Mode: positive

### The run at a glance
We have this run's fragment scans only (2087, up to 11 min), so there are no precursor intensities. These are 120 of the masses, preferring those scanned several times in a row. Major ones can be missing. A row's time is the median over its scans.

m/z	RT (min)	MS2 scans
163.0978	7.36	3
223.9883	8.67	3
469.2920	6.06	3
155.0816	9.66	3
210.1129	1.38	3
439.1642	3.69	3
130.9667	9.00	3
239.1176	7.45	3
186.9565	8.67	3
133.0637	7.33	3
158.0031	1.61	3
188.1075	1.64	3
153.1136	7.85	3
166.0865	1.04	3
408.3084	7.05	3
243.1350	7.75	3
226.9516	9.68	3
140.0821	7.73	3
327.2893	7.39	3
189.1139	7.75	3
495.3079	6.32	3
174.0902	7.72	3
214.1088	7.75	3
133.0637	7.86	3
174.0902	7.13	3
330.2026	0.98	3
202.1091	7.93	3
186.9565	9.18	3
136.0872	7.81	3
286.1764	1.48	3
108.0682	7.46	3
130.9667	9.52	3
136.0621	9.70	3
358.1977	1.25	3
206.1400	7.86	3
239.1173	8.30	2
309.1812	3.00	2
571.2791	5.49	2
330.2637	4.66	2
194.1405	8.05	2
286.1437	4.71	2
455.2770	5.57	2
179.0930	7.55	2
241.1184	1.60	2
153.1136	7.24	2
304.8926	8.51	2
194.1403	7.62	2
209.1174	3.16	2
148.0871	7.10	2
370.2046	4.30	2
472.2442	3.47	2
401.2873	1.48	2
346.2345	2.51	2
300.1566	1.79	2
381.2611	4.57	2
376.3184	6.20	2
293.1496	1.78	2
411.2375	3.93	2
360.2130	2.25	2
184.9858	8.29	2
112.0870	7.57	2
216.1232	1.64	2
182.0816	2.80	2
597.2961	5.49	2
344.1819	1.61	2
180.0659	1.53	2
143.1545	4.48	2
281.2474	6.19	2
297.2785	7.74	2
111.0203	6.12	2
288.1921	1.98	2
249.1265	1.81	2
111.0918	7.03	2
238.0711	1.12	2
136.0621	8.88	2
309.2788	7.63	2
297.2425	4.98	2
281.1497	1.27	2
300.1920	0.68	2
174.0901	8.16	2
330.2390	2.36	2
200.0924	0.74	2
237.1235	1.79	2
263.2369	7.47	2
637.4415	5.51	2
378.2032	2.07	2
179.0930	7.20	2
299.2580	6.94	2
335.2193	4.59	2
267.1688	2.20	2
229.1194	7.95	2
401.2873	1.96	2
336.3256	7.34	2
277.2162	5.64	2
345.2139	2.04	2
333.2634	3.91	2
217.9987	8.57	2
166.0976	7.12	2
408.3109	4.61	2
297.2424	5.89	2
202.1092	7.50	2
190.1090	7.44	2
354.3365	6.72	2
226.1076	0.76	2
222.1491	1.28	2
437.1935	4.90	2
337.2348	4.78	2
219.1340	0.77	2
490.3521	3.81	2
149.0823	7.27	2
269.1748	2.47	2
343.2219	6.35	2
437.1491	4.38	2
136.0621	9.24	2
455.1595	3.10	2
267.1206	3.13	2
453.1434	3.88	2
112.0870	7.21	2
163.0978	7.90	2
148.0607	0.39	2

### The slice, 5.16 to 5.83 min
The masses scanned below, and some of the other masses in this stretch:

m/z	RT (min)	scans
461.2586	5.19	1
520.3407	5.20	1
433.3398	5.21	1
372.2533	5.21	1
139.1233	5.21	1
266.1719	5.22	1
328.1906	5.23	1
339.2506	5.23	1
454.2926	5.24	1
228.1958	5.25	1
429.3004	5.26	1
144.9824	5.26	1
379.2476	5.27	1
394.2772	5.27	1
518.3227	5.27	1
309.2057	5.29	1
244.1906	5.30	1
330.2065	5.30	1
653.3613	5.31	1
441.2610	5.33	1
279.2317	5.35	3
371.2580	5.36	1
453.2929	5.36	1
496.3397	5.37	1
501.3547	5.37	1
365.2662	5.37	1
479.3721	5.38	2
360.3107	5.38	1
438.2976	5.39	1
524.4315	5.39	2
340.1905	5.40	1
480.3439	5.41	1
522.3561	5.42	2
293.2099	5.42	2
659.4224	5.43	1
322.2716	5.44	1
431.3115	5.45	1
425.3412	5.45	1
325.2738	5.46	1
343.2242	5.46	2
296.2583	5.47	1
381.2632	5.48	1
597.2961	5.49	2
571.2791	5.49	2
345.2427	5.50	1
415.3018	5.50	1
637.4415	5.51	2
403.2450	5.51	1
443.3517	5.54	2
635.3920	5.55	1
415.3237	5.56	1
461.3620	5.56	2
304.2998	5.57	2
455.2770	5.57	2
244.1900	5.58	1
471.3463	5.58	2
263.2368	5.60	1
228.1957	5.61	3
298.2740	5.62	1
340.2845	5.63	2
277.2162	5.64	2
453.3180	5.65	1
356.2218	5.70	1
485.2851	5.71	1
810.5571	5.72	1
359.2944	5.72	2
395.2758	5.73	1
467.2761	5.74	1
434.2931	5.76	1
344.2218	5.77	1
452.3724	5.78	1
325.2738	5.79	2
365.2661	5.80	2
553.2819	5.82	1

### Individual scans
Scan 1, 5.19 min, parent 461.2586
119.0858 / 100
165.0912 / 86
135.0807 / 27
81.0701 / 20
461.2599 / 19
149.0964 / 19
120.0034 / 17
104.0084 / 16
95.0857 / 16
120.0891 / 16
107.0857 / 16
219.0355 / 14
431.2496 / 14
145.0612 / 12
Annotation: Precursor loses CH2O to 431.2496. Low-mass fragments fit 149.0964 C10H13O+, 145.0612 C5H9N2O3+, 135.0807 C9H11O+, 119.0858 C9H11+, 107.0857 C8H11+, 95.0857 C7H11+, 81.0701 C6H9+. Formula: undetermined. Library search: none.

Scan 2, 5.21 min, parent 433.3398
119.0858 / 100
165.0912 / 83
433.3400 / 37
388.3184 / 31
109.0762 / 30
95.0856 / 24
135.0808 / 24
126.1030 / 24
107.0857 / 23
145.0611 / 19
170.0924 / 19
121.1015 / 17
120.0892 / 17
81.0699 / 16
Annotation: C24H46N2NaO3+; most likely C24H46N2O3 as [M+Na]+. No structure assigned. (p = 0.82). Class: Carboxylic acids and derivatives. This ion alone may not settle the call.
Peak assignments:
81.0699 = C6H9+
95.0856 = C7H11+
107.0857 = C8H11+
109.0762 = C6H9N2+
119.0858 = C9H11+
121.1015 = C9H13+
135.0808 = C9H11O+
145.0611 = C5H9N2O3+
165.0912 = C10H13O2+
388.3184 = C23H43NNaO2+ loss of CH3NO
433.3400 = C24H46N2NaO3+ (precursor)

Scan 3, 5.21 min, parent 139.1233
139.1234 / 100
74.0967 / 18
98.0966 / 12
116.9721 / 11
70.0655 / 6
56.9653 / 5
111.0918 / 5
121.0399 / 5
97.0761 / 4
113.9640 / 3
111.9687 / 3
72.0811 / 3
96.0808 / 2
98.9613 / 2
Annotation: Best ion formula, uncertain: C8H15N2+. The call may need more than this one scan. (p = 0.73).
Peak assignments:
70.0655 = C4H8N+ loss of C4H7N
72.0811 = C4H10N+ loss of C4H5N
74.0967 = C4H12N+ loss of C4H3N
96.0808 = C6H10N+ loss of C2H5N
97.0761 = C5H9N2+ loss of C3H6
98.0966 = C6H12N+ loss of C2H3N
111.0918 = C6H11N2+ loss of C2H4
139.1234 = C8H15N2+ (precursor)

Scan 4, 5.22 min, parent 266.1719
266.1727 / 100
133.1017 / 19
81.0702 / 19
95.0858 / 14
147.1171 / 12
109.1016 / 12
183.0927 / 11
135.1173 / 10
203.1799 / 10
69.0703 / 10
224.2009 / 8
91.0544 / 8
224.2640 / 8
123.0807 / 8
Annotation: C13H25NNaO3+; most likely C13H25NO3 as [M+Na]+. No structure assigned. This ion alone may not settle the call. (p = 0.72).
Peak assignments:
69.0703 = C5H9+ loss of C8H16NNaO3
81.0702 = C6H9+ loss of C7H16NNaO3
91.0544 = C7H7+
95.0858 = C7H11+ loss of C6H14NNaO3
109.1016 = C8H13+ loss of C5H12NNaO3
123.0807 = C8H11O+
133.1017 = C10H13+
135.1173 = C10H15+
147.1171 = C11H15+
266.1727 = C13H25NNaO3+ (precursor)

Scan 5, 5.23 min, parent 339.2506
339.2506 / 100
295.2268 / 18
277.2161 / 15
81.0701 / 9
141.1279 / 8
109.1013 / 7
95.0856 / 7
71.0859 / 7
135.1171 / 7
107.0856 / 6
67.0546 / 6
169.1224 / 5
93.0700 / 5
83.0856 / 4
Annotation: Best ion formula, uncertain: C18H36NaO4+. A better scan would help confirm this. (p = 0.85).
Peak assignments:
67.0546 = C5H7+
71.0859 = C5H11+
81.0701 = C6H9+
83.0856 = C6H11+
93.0700 = C7H9+
95.0856 = C7H11+
107.0856 = C8H11+
109.1013 = C8H13+
135.1171 = C10H15+
141.1279 = C9H17O+ loss of C9H19NaO3
169.1224 = C10H17O2+
339.2506 = C18H36NaO4+ (precursor)

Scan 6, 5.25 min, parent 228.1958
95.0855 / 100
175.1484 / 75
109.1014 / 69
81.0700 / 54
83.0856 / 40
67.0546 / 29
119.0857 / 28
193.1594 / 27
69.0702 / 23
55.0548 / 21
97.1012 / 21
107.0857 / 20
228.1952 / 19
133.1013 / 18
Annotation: The ion is C13H26NO2+. (p = 1.00). Class: Fatty Acyls.
Peak assignments:
55.0548 = C4H7+ loss of C9H19NO2
67.0546 = C5H7+ loss of C8H19NO2
69.0702 = C5H9+ loss of C8H17NO2
81.0700 = C6H9+ loss of C7H17NO2
83.0856 = C6H11+ loss of C7H15NO2
95.0855 = C7H11+ loss of C6H15NO2
97.1012 = C7H13+ loss of C6H13NO2
107.0857 = C8H11+
109.1014 = C8H13+ loss of C5H13NO2
119.0857 = C9H11+
133.1013 = C10H13+
175.1484 = C13H19+ loss of 2 H2O + NH3
193.1594 = C13H21O+ loss of H2O + NH3
228.1952 = C13H26NO2+ (precursor)

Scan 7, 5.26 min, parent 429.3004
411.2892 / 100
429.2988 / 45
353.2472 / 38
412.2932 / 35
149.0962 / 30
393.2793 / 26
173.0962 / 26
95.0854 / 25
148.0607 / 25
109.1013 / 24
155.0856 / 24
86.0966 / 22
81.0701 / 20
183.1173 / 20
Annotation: Precursor loses 2 H2O to 393.2793. Low-mass fragments fit 155.0856 C12H11+, 149.0962 C10H13O+, 148.0607 C5H10NO4+, 109.1013 C8H13+, 95.0854 C7H11+, 86.0966 C5H12N+, 81.0701 C6H9+. Commonly read as 86.0966 (leucine or isoleucine immonium), though other structures fit. Formula: undetermined. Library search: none.

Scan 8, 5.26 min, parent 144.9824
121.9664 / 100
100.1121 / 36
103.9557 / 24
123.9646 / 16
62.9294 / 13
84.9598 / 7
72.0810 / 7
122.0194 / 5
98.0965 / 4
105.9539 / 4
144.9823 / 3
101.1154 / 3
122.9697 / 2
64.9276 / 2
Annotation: Reads as inorganic or metal-containing ion. A better scan would help confirm this. (p = 0.78)

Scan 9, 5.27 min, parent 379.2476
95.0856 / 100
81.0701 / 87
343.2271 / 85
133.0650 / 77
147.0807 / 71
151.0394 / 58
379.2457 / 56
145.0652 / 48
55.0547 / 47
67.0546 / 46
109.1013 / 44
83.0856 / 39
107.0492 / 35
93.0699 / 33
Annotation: Precursor loses 2 H2O to 343.2271. Low-mass fragments fit 109.1013 C8H13+, 107.0492 C7H7O+, 95.0856 C7H11+, 93.0699 C7H9+, 83.0856 C6H11+, 81.0701 C6H9+, 67.0546 C5H7+, 55.0547 C4H7+. Formula: undetermined. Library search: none.

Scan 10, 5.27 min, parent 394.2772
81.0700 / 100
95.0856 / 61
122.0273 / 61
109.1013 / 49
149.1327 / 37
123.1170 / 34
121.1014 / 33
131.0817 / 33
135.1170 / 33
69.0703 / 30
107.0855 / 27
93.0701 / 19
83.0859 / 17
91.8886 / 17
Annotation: [M+H]+ of C23H39NO2S; best candidate, uncertain: S-geranylgeranyl-cysteine, CC(C)=CCCC(C)=CCCC(C)=CCCC(C)=CCSCC(N)C(=O)O. (p = 0.56). Class: Prenol lipids.
Peak assignments:
69.0703 = C5H9+
81.0700 = C6H9+
83.0859 = C6H11+
93.0701 = C7H9+
95.0856 = C7H11+
107.0855 = C8H11+
109.1013 = C8H13+
121.1014 = C9H13+
122.0273 = C3H8NO2S+
123.1170 = C9H15+
135.1170 = C10H15+
149.1327 = C11H17+
Ranked candidates for C23H39NO2S [M+H]+:
0.56 S-geranylgeranyl-cysteine, CC(C)=CCCC(C)=CCCC(C)=CCCC(C)=CCSCC(N)C(=O)O
0.06 CC(C)=CCCC(C)=CCC(C=C(C)CCC=C(C)C)SCC(N)C(=O)O
0.05 CC(C)=CCCC(C)=CCCC(C)=CCCC(C)=CCNC(CS)C(=O)O
0.03 CC(C)=CCCC(C)=CCCC(C)=CCCC(C)=CCOC(=O)C(N)CS
0.30 not listed

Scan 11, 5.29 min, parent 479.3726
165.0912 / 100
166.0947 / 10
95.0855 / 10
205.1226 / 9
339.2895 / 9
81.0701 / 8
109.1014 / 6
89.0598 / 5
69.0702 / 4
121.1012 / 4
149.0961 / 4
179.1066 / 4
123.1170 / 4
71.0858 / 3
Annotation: C29H51O5+; most likely C29H50O5 as [M+H]+. No structure assigned. (p = 0.94). Class: Prenol lipids.
Peak assignments:
69.0702 = C5H9+
81.0701 = C6H9+
95.0855 = C7H11+
109.1014 = C8H13+
121.1012 = C9H13+
165.0912 = C10H13O2+
205.1226 = C13H17O2+
339.2895 = C21H39O3+ loss of C8H12O2

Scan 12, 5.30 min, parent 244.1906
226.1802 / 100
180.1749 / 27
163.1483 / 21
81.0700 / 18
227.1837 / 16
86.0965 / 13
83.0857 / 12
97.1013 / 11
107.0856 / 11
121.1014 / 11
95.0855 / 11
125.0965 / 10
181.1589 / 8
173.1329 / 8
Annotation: C13H26NO3+; most likely C13H25NO3 as [M+H]+. No structure assigned. (p = 0.95). Class: Fatty Acyls.
Peak assignments:
81.0700 = C6H9+ loss of C7H17NO3
83.0857 = C6H11+ loss of C7H15NO3
86.0965 = C5H12N+ loss of C8H14O3
95.0855 = C7H11+ loss of C6H15NO3
97.1013 = C7H13+ loss of C6H13NO3
107.0856 = C8H11+
121.1014 = C9H13+
125.0965 = C8H13O+ loss of C5H13NO2
163.1483 = C12H19+
173.1329 = C13H17+
180.1749 = C12H22N+ loss of CH2O2 + H2O
181.1589 = C12H21O+ loss of CH5NO2
226.1802 = C13H24NO2+ loss of H2O
Ranked candidates for C13H25NO3 [M+H]+:
0.21 13-amino-13-oxotridecanoic acid, NC(=O)CCCCCCCCCCCC(=O)O (in silico)
0.79 not listed

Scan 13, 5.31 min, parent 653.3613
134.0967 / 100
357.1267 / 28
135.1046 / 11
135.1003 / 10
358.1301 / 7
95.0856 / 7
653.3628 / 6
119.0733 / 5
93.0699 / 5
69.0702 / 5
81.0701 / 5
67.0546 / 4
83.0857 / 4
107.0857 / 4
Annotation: Low-mass fragments fit 134.0967 C9H12N+, 95.0856 C7H11+. Formula: undetermined. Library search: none.

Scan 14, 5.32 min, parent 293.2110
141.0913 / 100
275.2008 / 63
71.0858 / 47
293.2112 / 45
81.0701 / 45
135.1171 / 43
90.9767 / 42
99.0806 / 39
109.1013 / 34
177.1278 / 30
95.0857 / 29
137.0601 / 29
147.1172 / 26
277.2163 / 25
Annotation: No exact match. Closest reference: FA 18:3;O ([M+H]+ 295.2268), shifted by -2.0157 (-H2). That gives C18H28O3 ([M+H]+). The scaffold is a hypothesis.
Peak assignments:
71.0858 = C5H11+
81.0701 = C6H9+
95.0857 = C7H11+ loss of C11H18O3
99.0806 = C6H11O+ loss of C12H18O2
109.1013 = C8H13+ loss of C10H16O3
135.1171 = C10H15+ loss of C8H14O3
141.0913 = C8H13O2+ loss of C10H16O
147.1172 = C11H15+ loss of C7H14O3
177.1278 = C12H17O+ loss of C6H12O2
275.2008 = C18H27O2+ loss of H2O
293.2112 = C18H29O3+ (precursor)

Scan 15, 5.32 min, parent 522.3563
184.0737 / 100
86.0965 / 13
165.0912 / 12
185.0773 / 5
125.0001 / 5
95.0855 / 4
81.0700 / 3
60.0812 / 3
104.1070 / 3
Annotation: lysophosphatidylcholine; LPC 18:1; C26H52NO7P; [M+H]+. The chain is known only by its carbons and double bonds.
Peak assignments:
86.0965 = C5H12N+
125.0001 = C2H6O4P+
165.0912 = C10H13O2+
184.0737 = C5H15NO4P+

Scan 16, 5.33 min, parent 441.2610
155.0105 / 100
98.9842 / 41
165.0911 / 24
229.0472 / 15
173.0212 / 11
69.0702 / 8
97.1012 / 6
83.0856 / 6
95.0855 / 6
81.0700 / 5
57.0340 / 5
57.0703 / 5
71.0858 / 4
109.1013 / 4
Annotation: Tentatively the lipid LPG O-14:1 (C20H41O8P, [M+H]+). (p = 0.54).
Peak assignments:
57.0340 = C3H5O+
57.0703 = C4H9+
69.0702 = C5H9+
71.0858 = C5H11+
81.0700 = C6H9+
83.0856 = C6H11+
95.0855 = C7H11+
97.1012 = C7H13+
98.9842 = H4O4P+
109.1013 = C8H13+
155.0105 = C3H8O5P+
165.0911 = C10H13O2+
173.0212 = C3H10O6P+
229.0472 = C6H14O7P+

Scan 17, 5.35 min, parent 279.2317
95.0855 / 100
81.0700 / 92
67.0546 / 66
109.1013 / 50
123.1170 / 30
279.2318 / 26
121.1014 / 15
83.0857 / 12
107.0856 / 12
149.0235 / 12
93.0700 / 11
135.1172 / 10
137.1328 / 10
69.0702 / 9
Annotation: The ion is C18H31O2+. (p = 1.00). Class: Fatty Acyls.
Peak assignments:
67.0546 = C5H7+
69.0702 = C5H9+
81.0700 = C6H9+ loss of C12H22O2
83.0857 = C6H11+ loss of C12H20O2
93.0700 = C7H9+ loss of C11H22O2
95.0855 = C7H11+ loss of C11H20O2
107.0856 = C8H11+ loss of C10H20O2
109.1013 = C8H13+ loss of C10H18O2
121.1014 = C9H13+ loss of C9H18O2
123.1170 = C9H15+ loss of C9H16O2
135.1172 = C10H15+ loss of C8H16O2
137.1328 = C10H17+ loss of C8H14O2
279.2318 = C18H31O2+ (precursor)

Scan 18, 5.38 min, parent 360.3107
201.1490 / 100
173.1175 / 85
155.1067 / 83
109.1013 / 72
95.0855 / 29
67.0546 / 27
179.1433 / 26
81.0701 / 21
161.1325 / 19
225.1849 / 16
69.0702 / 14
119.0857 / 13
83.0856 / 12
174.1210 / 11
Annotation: C20H42NO4+; most likely C20H38O4 as [M+NH4]+. No structure assigned. (p = 0.77).
Peak assignments:
67.0546 = C5H7+
69.0702 = C5H9+
81.0701 = C6H9+
83.0856 = C6H11+
95.0855 = C7H11+
109.1013 = C8H13+
119.0857 = C9H11+
155.1067 = C9H15O2+
161.1325 = C12H17+
173.1175 = C9H17O3+ loss of C11H25NO
179.1433 = C12H19O+
201.1490 = C11H21O3+ loss of C9H21NO

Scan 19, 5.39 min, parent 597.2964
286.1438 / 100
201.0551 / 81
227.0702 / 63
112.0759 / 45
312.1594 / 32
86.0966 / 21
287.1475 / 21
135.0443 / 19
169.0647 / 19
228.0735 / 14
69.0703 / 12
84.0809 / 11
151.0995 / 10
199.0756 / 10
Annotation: C36H41N2O6+; most likely C36H40N2O6 as [M+H]+. No structure assigned. (p = 0.97). Class: Benzodioxoles.
Peak assignments:
69.0703 = C5H9+
84.0809 = C5H10N+
86.0966 = C5H12N+
112.0759 = C6H10NO+
135.0443 = C8H7O2+
151.0995 = C9H13NO+•
169.0647 = C12H9O+
199.0756 = C13H11O2+
201.0551 = C12H9O3+
227.0702 = C14H11O3+
286.1438 = C17H20NO3+
312.1594 = C19H22NO3+
Ranked candidates for C36H40N2O6 [M+H]+:
0.10 O=C(C=CC1C(C=Cc2ccc3c(c2)OCO3)C(C=Cc2ccc3c(c2)OCO3)C1C(=O)N1CCCCC1)N1CCCCC1
0.08 O=C(C=CC1C(C=Cc2ccc3c(c2)OCO3)C(C=CC(=O)N2CCCCC2)C1c1ccc2c(c1)OCO2)N1CCCCC1 (in silico)
0.06 Pipercyclobutanamide B, O=C(C=CC1C(C=CC=Cc2ccc3c(c2)OCO3)C(C(=O)N2CCCCC2)C1c1ccc2c(c1)OCO2)N1CCCCC1
0.76 not listed

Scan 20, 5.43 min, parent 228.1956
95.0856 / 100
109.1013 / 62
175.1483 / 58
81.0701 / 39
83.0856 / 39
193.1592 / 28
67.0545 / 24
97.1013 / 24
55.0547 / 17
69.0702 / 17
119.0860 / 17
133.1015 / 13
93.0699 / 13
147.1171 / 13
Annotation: The ion is C13H26NO2+. (p = 1.00). Class: Fatty Acyls.
Peak assignments:
55.0547 = C4H7+ loss of C9H19NO2
67.0545 = C5H7+ loss of C8H19NO2
69.0702 = C5H9+ loss of C8H17NO2
81.0701 = C6H9+ loss of C7H17NO2
83.0856 = C6H11+ loss of C7H15NO2
93.0699 = C7H9+
95.0856 = C7H11+ loss of C6H15NO2
97.1013 = C7H13+ loss of C6H13NO2
109.1013 = C8H13+ loss of C5H13NO2
119.0860 = C9H11+
133.1015 = C10H13+
147.1171 = C11H15+
175.1483 = C13H19+ loss of 2 H2O + NH3
193.1592 = C13H21O+ loss of H2O + NH3

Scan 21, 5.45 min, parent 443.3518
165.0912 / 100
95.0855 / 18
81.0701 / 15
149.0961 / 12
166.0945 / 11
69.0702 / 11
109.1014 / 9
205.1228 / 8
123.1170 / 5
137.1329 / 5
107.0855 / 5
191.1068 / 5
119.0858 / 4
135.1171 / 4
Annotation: The ion is C29H47O3+. (p = 1.00). Class: Prenol lipids.
Peak assignments:
69.0702 = C5H9+
81.0701 = C6H9+
95.0855 = C7H11+
107.0855 = C8H11+
109.1014 = C8H13+
119.0858 = C9H11+
123.1170 = C9H15+
135.1171 = C10H15+
137.1329 = C10H17+
149.0961 = C10H13O+
165.0912 = C10H13O2+
191.1068 = C12H15O2+
205.1228 = C13H17O2+

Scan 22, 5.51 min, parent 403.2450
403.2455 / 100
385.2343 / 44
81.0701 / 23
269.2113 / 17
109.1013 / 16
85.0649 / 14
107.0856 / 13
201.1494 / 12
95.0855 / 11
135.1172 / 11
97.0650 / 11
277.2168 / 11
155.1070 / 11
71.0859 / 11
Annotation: Best ion formula, uncertain: C22H36NaO5+. (p = 0.84).
Peak assignments:
71.0859 = C5H11+
81.0701 = C6H9+
85.0649 = C5H9O+
95.0855 = C7H11+
97.0650 = C6H9O+
107.0856 = C8H11+
109.1013 = C8H13+
135.1172 = C10H15+
155.1070 = C9H15O2+
201.1494 = C11H21O3+
269.2113 = C16H29O3+ loss of C6H7NaO2
277.2168 = C18H29O2+ loss of C4H7NaO3
385.2343 = C22H34NaO4+ loss of H2O
403.2455 = C22H36NaO5+ (precursor)
Ranked candidates for C22H36O5 [M+Na]+:
0.16 Limaprost, CCCCC(C)CC(O)C=CC1C(O)CC(=O)C1CCCCC=CC(=O)O
0.84 not listed

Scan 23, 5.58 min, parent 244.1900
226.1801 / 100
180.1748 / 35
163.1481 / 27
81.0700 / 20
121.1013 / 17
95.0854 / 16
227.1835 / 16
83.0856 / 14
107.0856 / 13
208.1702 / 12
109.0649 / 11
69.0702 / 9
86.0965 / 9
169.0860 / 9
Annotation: C13H26NO3+; most likely C13H25NO3 as [M+H]+. No structure assigned. (p = 0.95). Class: Fatty Acyls.
Peak assignments:
69.0702 = C5H9+ loss of C8H17NO3
81.0700 = C6H9+ loss of C7H17NO3
83.0856 = C6H11+ loss of C7H15NO3
86.0965 = C5H12N+ loss of C8H14O3
95.0854 = C7H11+ loss of C6H15NO3
107.0856 = C8H11+
109.0649 = C7H9O+
121.1013 = C9H13+
163.1481 = C12H19+
180.1748 = C12H22N+ loss of CH2O2 + H2O
208.1702 = C13H22NO+ loss of 2 H2O
226.1801 = C13H24NO2+ loss of H2O
Ranked candidates for C13H25NO3 [M+H]+:
0.21 13-amino-13-oxotridecanoic acid, NC(=O)CCCCCCCCCCCC(=O)O (in silico)
0.79 not listed

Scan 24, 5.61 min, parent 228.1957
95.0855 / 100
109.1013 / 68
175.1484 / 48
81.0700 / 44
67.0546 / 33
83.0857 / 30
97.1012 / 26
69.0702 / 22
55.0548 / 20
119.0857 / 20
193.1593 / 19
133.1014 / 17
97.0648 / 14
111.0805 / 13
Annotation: The ion is C13H26NO2+. (p = 1.00). Class: Fatty Acyls.
Peak assignments:
55.0548 = C4H7+ loss of C9H19NO2
67.0546 = C5H7+ loss of C8H19NO2
69.0702 = C5H9+ loss of C8H17NO2
81.0700 = C6H9+ loss of C7H17NO2
83.0857 = C6H11+ loss of C7H15NO2
95.0855 = C7H11+ loss of C6H15NO2
97.0648 = C6H9O+ loss of C7H17NO
97.1012 = C7H13+ loss of C6H13NO2
109.1013 = C8H13+ loss of C5H13NO2
111.0805 = C7H11O+ loss of C6H15NO
119.0857 = C9H11+
133.1014 = C10H13+
175.1484 = C13H19+ loss of 2 H2O + NH3
193.1593 = C13H21O+ loss of H2O + NH3

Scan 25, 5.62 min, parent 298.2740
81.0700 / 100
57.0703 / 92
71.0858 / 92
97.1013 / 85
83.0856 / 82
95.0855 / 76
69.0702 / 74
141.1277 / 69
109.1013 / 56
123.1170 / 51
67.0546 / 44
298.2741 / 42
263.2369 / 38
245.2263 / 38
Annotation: The ion is C18H36NO2+. (p = 1.00). Class: Fatty Acyls.
Peak assignments:
57.0703 = C4H9+
67.0546 = C5H7+
69.0702 = C5H9+
71.0858 = C5H11+
81.0700 = C6H9+
83.0856 = C6H11+
95.0855 = C7H11+
97.1013 = C7H13+
109.1013 = C8H13+ loss of C10H23NO2
123.1170 = C9H15+ loss of C9H21NO2
141.1277 = C9H17O+ loss of C9H19NO
245.2263 = C18H29+ loss of 2 H2O + NH3
263.2369 = C18H31O+ loss of H2O + NH3
298.2741 = C18H36NO2+ (precursor)

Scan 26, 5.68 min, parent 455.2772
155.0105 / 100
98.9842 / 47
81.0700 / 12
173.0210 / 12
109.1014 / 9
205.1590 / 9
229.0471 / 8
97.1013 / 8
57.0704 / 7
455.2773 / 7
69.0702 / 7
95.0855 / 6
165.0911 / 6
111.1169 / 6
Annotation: The ion is C21H44O8P+. (p = 0.98). Class: Glycerophospholipids.
Peak assignments:
57.0704 = C4H9+
69.0702 = C5H9+
81.0700 = C6H9+
95.0855 = C7H11+
97.1013 = C7H13+
98.9842 = H4O4P+
109.1014 = C8H13+
111.1169 = C8H15+
155.0105 = C3H8O5P+
165.0911 = C10H13O2+
173.0210 = C3H10O6P+
205.1590 = C14H21O+
229.0471 = C6H14O7P+
455.2773 = C21H44O8P+ (precursor)

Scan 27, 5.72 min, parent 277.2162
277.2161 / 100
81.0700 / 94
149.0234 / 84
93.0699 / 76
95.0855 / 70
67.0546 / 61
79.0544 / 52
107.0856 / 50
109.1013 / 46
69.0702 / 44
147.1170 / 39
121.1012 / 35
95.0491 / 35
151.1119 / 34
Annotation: The ion is C18H29O2+. (p = 1.00).
Peak assignments:
67.0546 = C5H7+
69.0702 = C5H9+
79.0544 = C6H7+ loss of C12H22O2
81.0700 = C6H9+ loss of C12H20O2
93.0699 = C7H9+ loss of C11H20O2
95.0491 = C6H7O+ loss of C12H22O
95.0855 = C7H11+ loss of C11H18O2
107.0856 = C8H11+ loss of C10H18O2
109.1013 = C8H13+ loss of C10H16O2
121.1012 = C9H13+ loss of C9H16O2
147.1170 = C11H15+ loss of C7H14O2
151.1119 = C10H15O+ loss of C8H14O
277.2161 = C18H29O2+ (precursor)

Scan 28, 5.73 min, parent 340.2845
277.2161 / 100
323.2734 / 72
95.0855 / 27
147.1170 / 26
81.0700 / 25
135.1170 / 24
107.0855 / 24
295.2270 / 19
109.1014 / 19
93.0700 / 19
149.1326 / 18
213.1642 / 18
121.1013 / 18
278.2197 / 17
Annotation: The ion is C20H38NO3+. (p = 0.93).
Peak assignments:
81.0700 = C6H9+
93.0700 = C7H9+
95.0855 = C7H11+
107.0855 = C8H11+
109.1014 = C8H13+
121.1013 = C9H13+
135.1170 = C10H15+
147.1170 = C11H15+
149.1326 = C11H17+ loss of C9H21NO3
277.2161 = C18H29O2+
295.2270 = C18H31O3+ loss of C2H7N

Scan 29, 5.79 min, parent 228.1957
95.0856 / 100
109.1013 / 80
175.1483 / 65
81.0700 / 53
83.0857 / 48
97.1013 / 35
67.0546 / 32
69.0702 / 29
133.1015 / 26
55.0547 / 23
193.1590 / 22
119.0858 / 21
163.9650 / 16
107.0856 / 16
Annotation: The ion is C13H26NO2+. (p = 1.00). Class: Fatty Acyls.
Peak assignments:
55.0547 = C4H7+ loss of C9H19NO2
67.0546 = C5H7+ loss of C8H19NO2
69.0702 = C5H9+ loss of C8H17NO2
81.0700 = C6H9+ loss of C7H17NO2
83.0857 = C6H11+ loss of C7H15NO2
95.0856 = C7H11+ loss of C6H15NO2
97.1013 = C7H13+ loss of C6H13NO2
107.0856 = C8H11+
109.1013 = C8H13+ loss of C5H13NO2
119.0858 = C9H11+
133.1015 = C10H13+
175.1483 = C13H19+ loss of 2 H2O + NH3
193.1590 = C13H21O+ loss of H2O + NH3

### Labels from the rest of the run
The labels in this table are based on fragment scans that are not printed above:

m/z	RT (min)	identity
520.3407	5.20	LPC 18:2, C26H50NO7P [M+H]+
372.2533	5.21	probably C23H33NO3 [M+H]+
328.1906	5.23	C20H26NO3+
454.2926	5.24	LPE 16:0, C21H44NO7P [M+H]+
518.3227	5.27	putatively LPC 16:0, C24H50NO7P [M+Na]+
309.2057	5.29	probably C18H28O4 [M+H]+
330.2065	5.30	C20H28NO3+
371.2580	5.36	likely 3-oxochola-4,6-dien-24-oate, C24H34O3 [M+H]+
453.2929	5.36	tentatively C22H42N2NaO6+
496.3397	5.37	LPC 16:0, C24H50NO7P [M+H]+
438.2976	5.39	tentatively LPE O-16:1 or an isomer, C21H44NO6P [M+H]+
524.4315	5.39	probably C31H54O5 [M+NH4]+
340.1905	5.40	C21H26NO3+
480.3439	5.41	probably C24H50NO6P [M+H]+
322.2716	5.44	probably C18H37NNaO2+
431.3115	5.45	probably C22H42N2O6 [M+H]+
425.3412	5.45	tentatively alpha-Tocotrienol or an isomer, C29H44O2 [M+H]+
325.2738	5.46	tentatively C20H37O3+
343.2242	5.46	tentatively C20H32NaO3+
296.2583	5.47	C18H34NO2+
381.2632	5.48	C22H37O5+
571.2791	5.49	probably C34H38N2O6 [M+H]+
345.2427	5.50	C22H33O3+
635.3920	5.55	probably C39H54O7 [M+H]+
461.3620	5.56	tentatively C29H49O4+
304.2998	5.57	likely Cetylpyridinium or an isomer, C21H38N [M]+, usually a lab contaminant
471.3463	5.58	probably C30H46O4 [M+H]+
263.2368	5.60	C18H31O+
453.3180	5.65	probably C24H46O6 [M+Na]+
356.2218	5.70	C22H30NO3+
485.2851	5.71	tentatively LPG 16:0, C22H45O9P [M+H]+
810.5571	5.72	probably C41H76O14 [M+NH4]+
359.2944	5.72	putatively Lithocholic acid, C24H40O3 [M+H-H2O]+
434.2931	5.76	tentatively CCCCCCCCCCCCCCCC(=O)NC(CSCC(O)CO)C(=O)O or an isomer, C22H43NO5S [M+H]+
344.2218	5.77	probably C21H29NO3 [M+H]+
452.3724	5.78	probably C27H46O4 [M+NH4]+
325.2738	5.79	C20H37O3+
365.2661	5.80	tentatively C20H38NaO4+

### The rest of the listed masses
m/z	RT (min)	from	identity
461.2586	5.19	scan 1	no label
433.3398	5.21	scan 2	probably C24H46N2O3 [M+Na]+
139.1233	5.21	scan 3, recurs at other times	tentatively C8H15N2+ (perhaps background, or a peak's tail)
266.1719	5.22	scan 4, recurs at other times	probably C13H25NO3 [M+Na]+ (perhaps background, or a peak's tail)
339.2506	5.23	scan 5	tentatively C18H36NaO4+
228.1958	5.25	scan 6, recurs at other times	C13H26NO2+ (perhaps background, or a peak's tail)
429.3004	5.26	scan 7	no label
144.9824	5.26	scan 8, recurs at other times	probably an inorganic or metal-containing ion (perhaps background, or a peak's tail)
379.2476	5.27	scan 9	no label
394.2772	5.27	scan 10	tentatively S-geranylgeranyl-cysteine, C23H39NO2S [M+H]+
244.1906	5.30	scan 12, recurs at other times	probably C13H25NO3 [M+H]+ (perhaps background, or a peak's tail)
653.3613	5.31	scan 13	no label
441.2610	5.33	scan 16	tentatively LPG O-14:1, C20H41O8P [M+H]+
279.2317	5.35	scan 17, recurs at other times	C18H31O2+ (perhaps background, or a peak's tail)
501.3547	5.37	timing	probably [M+Na]+ of the molecule that gives 479.3721 (C29H50O5)
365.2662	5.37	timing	probably [M+Na]+ of the molecule that gives 360.3107 (C20H38O4)
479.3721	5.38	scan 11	probably C29H50O5 [M+H]+
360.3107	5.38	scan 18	probably C20H38O4 [M+NH4]+
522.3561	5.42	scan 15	LPC 18:1, C26H52NO7P [M+H]+
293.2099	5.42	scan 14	probably C18H28O3 [M+H]+
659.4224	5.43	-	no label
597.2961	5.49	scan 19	probably C36H40N2O6 [M+H]+
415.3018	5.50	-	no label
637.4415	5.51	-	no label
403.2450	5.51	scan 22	tentatively C22H36NaO5+
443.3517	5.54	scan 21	C29H47O3+
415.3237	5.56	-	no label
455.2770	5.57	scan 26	C21H44O8P+
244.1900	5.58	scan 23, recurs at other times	probably C13H25NO3 [M+H]+ (perhaps background, or a peak's tail)
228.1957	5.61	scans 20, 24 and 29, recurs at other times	C13H26NO2+ (perhaps background, or a peak's tail)
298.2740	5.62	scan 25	C18H36NO2+
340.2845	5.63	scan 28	C20H38NO3+
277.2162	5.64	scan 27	C18H29O2+
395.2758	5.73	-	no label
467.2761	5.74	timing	probably [M+H-H2O]+ of the molecule that gives 485.2851 (tentatively LPG 16:0)
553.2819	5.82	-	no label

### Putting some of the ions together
- At 5.38 min, 2 masses probably come from one molecule, C29H50O5: 479.3721 [M+H]+ and 501.3547 [M+Na]+.
- At 5.38 min, 2 masses probably come from one molecule, C20H38O4: 360.3107 [M+NH4]+ and 365.2662 [M+Na]+.
- At 5.71 min, 2 masses probably come from one molecule, tentatively LPG 16:0 (C22H45O9P): 485.2851 [M+H]+ and 467.2761 [M+H-H2O]+.